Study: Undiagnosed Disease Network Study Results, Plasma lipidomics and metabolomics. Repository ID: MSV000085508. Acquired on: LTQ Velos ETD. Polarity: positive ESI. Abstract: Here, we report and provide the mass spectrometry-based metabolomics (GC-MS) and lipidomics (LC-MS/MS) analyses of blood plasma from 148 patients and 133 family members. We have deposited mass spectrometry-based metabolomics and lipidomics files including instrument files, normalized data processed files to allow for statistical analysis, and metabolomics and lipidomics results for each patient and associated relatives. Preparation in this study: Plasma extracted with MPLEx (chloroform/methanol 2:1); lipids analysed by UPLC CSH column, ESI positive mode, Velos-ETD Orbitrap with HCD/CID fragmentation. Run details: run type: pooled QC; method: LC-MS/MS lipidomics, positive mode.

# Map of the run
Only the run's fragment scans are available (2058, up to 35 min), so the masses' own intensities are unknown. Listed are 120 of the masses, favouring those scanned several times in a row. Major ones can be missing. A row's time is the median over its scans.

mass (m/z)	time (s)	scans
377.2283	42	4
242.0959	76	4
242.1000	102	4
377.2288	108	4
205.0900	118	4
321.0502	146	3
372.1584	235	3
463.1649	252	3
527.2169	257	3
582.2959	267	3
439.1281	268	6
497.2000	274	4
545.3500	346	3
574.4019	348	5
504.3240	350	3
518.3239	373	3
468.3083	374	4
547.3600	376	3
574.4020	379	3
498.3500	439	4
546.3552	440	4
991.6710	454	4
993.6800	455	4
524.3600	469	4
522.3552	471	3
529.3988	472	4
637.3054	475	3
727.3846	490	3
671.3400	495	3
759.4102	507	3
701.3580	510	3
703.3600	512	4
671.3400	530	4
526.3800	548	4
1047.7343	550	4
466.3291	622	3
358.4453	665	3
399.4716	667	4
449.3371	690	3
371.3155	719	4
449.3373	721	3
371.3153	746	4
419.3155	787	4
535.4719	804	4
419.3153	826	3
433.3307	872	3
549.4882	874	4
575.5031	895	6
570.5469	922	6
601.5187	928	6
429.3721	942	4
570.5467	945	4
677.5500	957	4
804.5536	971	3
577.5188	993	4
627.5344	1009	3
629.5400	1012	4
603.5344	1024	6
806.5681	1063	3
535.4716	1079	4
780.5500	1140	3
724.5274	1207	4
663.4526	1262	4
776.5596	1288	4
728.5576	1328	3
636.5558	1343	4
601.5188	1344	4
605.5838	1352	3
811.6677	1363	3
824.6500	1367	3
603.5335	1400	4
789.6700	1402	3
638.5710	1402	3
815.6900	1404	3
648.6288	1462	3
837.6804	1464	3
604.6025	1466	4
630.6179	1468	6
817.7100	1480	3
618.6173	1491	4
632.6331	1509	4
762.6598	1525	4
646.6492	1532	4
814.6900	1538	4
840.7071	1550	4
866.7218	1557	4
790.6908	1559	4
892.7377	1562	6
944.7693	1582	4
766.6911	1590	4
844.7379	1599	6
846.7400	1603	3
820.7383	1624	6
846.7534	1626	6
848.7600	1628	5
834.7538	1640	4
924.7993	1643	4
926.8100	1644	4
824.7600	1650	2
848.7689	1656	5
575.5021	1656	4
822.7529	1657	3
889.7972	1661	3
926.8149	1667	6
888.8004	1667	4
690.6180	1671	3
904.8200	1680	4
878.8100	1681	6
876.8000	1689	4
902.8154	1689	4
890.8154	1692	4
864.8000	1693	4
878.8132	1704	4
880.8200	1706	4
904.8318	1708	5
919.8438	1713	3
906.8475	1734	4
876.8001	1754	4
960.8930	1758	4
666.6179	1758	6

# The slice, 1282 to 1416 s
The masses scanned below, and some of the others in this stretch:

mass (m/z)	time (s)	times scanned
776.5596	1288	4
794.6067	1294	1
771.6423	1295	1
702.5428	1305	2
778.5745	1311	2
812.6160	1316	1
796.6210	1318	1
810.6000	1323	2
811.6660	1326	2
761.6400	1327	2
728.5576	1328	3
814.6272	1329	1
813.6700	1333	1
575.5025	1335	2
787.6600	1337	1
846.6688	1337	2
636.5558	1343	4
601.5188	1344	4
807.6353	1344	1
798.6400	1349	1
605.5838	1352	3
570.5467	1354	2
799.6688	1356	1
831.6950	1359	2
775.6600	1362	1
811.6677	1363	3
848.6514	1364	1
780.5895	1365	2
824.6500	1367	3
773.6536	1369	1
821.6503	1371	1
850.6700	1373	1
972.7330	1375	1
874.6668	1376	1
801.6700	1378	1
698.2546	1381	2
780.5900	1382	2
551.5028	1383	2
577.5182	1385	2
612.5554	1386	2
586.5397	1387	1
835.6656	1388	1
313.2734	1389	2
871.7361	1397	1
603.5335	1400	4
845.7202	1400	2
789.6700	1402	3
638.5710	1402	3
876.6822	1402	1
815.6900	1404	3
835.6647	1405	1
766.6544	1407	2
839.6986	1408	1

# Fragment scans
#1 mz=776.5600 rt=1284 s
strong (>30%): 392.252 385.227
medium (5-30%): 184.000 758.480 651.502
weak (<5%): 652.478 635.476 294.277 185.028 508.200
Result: Ion formula probably C45H79NO7P+. A better scan would help confirm this.

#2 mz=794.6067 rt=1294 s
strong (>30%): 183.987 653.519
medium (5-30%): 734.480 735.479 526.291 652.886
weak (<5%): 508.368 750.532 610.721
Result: Ion formula probably C46H85NO7P+. A better scan would help confirm this.

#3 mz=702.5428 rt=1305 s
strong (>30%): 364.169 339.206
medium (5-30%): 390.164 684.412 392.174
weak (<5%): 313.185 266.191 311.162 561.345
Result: Ion formula probably C39H77NO7P+. A better scan would help confirm this.

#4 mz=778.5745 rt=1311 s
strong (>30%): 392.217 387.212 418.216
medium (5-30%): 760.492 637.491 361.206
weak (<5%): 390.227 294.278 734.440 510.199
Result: Ion formula probably C45H81NO7P+.

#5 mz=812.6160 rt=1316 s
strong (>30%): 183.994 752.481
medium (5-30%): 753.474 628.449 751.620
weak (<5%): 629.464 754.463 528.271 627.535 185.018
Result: A weak lead: PC 38:3, C46H86NO8P, [M+H]+.

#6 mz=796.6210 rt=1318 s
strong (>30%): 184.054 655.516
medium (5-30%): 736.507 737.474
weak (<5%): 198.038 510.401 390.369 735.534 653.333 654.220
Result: Ion formula probably C46H87NO7P+.

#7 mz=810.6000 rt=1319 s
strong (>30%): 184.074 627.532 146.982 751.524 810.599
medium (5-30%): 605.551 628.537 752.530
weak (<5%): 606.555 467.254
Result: Composition C44H86NNaO8P+; not identified further. A better scan would help confirm this.

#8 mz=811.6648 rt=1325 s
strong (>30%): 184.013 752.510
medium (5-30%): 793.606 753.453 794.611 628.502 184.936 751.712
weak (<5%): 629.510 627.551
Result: Probably SM 42:3;O2, C47H91N2O6P, as [M+H]+. A better scan would help confirm this.

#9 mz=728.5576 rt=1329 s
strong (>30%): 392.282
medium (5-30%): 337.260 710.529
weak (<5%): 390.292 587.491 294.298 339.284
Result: A weak lead: PE 36:1, C41H80NO8P, [M+H-H2O]+.

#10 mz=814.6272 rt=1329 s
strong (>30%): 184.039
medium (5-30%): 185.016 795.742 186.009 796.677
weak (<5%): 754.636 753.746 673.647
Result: Likely formula C46H88NO8P ([M+H]+, ion C46H89NO8P+). A better scan would help confirm this.

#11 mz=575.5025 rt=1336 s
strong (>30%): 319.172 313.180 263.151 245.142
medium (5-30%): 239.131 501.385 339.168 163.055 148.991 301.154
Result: Composition C37H67O4+; not identified further. A better scan would help confirm this. Much of the strong signal is not assigned to this ion.

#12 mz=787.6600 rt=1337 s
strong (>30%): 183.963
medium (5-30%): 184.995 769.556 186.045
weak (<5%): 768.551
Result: Ion formula probably C45H90N2O6P+. The selected precursor is its M+2 isotope peak.

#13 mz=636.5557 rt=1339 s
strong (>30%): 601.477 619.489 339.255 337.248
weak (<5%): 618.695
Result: Composition C39H74NO5+; not identified further. A better scan would help confirm this. Much of the strong signal is not assigned to this ion.

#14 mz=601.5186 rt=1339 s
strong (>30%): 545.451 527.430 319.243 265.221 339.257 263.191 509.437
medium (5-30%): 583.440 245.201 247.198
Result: Ion formula probably C39H69O4+. A better scan would help confirm this. Much of the strong signal is not assigned to this ion.

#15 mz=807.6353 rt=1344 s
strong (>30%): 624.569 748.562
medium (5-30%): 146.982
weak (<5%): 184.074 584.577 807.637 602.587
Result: A weak lead: SM 40:2;O2, C45H89N2O6P, [M+Na]+.

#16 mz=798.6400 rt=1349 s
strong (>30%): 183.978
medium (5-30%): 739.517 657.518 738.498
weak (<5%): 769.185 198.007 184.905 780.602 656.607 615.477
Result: Ion formula probably C46H89NO7P+. A better scan would help confirm this.

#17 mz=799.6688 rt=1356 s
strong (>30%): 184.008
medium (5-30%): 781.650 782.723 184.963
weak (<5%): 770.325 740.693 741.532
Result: Composition C46H92N2O6P+; not identified further. A better scan would help confirm this.

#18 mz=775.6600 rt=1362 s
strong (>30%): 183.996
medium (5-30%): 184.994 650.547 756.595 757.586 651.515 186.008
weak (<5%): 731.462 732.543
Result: Ion formula probably C44H90N2O6P+. The selected precursor is its M+2 isotope peak.

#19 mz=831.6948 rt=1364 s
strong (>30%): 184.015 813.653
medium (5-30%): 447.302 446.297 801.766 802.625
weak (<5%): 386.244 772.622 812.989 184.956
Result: Probably SM 42:1;O3, C47H95N2O7P, as [M+H]+. A better scan would help confirm this.

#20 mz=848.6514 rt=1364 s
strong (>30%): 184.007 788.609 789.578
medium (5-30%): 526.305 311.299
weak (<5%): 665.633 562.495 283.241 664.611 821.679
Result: Composition C50H91NO7P+; not identified further. Likely class: Glycerophospholipids. A better scan would help confirm this.

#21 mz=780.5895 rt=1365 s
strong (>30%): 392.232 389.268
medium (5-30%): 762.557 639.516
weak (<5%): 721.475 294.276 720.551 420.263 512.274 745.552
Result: Ion formula probably C45H83NO7P+. Likely class: Glycerophospholipids. A better scan would help confirm this.

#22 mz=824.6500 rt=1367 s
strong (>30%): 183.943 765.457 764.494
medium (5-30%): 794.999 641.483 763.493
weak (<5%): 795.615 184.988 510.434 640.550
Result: Ion formula probably C48H91NO7P+. A better scan would help confirm this. Much of the strong signal is not assigned to this ion.

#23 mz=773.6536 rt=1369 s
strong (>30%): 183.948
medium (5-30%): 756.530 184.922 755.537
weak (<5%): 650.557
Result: Ion formula probably C44H90N2O6P+. A better scan would help confirm this. Much of the strong signal is not assigned to this ion.

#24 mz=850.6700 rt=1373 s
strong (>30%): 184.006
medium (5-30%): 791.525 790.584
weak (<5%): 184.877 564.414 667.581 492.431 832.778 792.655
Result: Ion formula probably C50H93NO7P+. A better scan would help confirm this.

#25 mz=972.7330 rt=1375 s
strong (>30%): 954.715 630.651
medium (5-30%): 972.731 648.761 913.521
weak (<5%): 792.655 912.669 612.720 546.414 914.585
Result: Ion formula probably C54H102NO13+. A better scan would help confirm this.

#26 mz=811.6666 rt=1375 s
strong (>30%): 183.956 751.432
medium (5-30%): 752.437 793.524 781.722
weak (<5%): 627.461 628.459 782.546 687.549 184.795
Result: Likely formula C47H91N2O6P ([M+H]+, ion C47H92N2O6P+). A better scan would help confirm this.

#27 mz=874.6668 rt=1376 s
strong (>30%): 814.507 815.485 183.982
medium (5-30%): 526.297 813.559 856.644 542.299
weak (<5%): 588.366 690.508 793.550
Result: Ion formula probably C52H93NO7P+. A better scan would help confirm this. Much of the strong signal is not assigned to this ion.

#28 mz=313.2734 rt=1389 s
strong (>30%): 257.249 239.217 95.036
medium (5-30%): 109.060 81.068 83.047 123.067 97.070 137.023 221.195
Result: Ion formula probably C19H37O3+. May be an in-source fragment. Much of the strong signal is not assigned to this ion.

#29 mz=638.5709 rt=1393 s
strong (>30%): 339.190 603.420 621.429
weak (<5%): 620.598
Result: Ion formula probably C39H76NO5+. A better scan would help confirm this. Much of the strong signal is not assigned to this ion.

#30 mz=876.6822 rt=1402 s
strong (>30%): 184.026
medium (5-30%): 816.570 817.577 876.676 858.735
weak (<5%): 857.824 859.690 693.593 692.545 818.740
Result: Ion formula probably C52H95NO7P+. A better scan would help confirm this.

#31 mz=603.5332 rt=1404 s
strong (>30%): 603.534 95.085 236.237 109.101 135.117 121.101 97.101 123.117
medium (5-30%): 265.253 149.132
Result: Likely formula C39H72O5 ([M+H-H2O]+, ion C39H71O4+). Likely class: Glycerolipids.

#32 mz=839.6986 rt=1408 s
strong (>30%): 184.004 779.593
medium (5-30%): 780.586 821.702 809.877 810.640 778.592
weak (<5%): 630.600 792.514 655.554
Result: Ion formula probably C49H96N2O6P+. A better scan would help confirm this. Much of the strong signal is not assigned to this ion.

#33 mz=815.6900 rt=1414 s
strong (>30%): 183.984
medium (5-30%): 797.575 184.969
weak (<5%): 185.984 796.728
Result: Ion formula probably C47H94N2O6P+. The selected precursor is its M+2 isotope peak.

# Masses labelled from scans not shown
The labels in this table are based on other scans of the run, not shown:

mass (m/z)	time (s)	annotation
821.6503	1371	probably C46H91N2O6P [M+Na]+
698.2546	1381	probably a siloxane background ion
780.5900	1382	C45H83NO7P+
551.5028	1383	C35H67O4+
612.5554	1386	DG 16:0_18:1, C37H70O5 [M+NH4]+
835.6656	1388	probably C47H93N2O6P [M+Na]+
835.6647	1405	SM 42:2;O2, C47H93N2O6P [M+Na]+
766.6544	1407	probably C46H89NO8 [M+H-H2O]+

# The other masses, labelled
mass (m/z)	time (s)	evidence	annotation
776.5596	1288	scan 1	tentatively C45H79NO7P+
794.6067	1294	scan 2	tentatively C46H85NO7P+
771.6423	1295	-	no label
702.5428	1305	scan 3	tentatively C39H77NO7P+
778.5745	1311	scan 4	tentatively C45H81NO7P+
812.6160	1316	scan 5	tentatively PC 38:3, C46H86NO8P [M+H]+
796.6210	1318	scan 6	tentatively C46H87NO7P+
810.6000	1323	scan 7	probably C44H86NNaO8P+
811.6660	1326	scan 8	likely SM 42:3;O2, C47H91N2O6P [M+H]+
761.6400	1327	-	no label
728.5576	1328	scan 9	tentatively PE 36:1, C41H80NO8P [M+H-H2O]+
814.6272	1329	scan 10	probably C46H88NO8P [M+H]+
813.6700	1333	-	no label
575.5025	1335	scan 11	probably C37H67O4+ (the spectrum may be mixed)
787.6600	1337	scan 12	perhaps an isotope peak of C45H90N2O6P+
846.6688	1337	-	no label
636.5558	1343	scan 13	probably C39H74NO5+ (the spectrum may be mixed)
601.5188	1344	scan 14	tentatively C39H69O4+ (the spectrum may be mixed)
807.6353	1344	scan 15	tentatively SM 40:2;O2, C45H89N2O6P [M+Na]+
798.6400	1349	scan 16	tentatively C46H89NO7P+
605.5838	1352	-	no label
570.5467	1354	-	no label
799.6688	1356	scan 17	probably C46H92N2O6P+
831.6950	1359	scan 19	likely SM 42:1;O3, C47H95N2O7P [M+H]+
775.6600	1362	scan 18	perhaps an isotope peak of C44H90N2O6P+
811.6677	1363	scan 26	probably C47H91N2O6P [M+H]+
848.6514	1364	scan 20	probably C50H91NO7P+
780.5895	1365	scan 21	tentatively C45H83NO7P+
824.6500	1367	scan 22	tentatively C48H91NO7P+ (the spectrum may be mixed)
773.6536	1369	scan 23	tentatively C44H90N2O6P+ (the spectrum may be mixed)
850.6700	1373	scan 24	tentatively C50H93NO7P+
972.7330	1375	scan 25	tentatively C54H102NO13+
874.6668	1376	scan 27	tentatively C52H93NO7P+ (the spectrum may be mixed)
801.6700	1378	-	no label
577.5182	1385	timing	probably [M+H-H2O]+ of the molecule that gives 612.5554 (DG 16:0_18:1)
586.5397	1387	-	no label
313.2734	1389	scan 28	tentatively C19H37O3+ (the spectrum may be mixed)
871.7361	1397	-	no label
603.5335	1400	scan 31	probably C39H72O5 [M+H-H2O]+
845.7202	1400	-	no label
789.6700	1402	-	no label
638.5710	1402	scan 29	tentatively C39H76NO5+ (the spectrum may be mixed)
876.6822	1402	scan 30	tentatively C52H95NO7P+
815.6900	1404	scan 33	perhaps an isotope peak of C47H94N2O6P+
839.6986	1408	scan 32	tentatively C49H96N2O6P+ (the spectrum may be mixed)

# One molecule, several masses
- At 1386 s, 2 masses probably come from one molecule, DG 16:0_18:1 (C37H70O5): 612.5554 [M+NH4]+ and 577.5182 [M+H-H2O]+.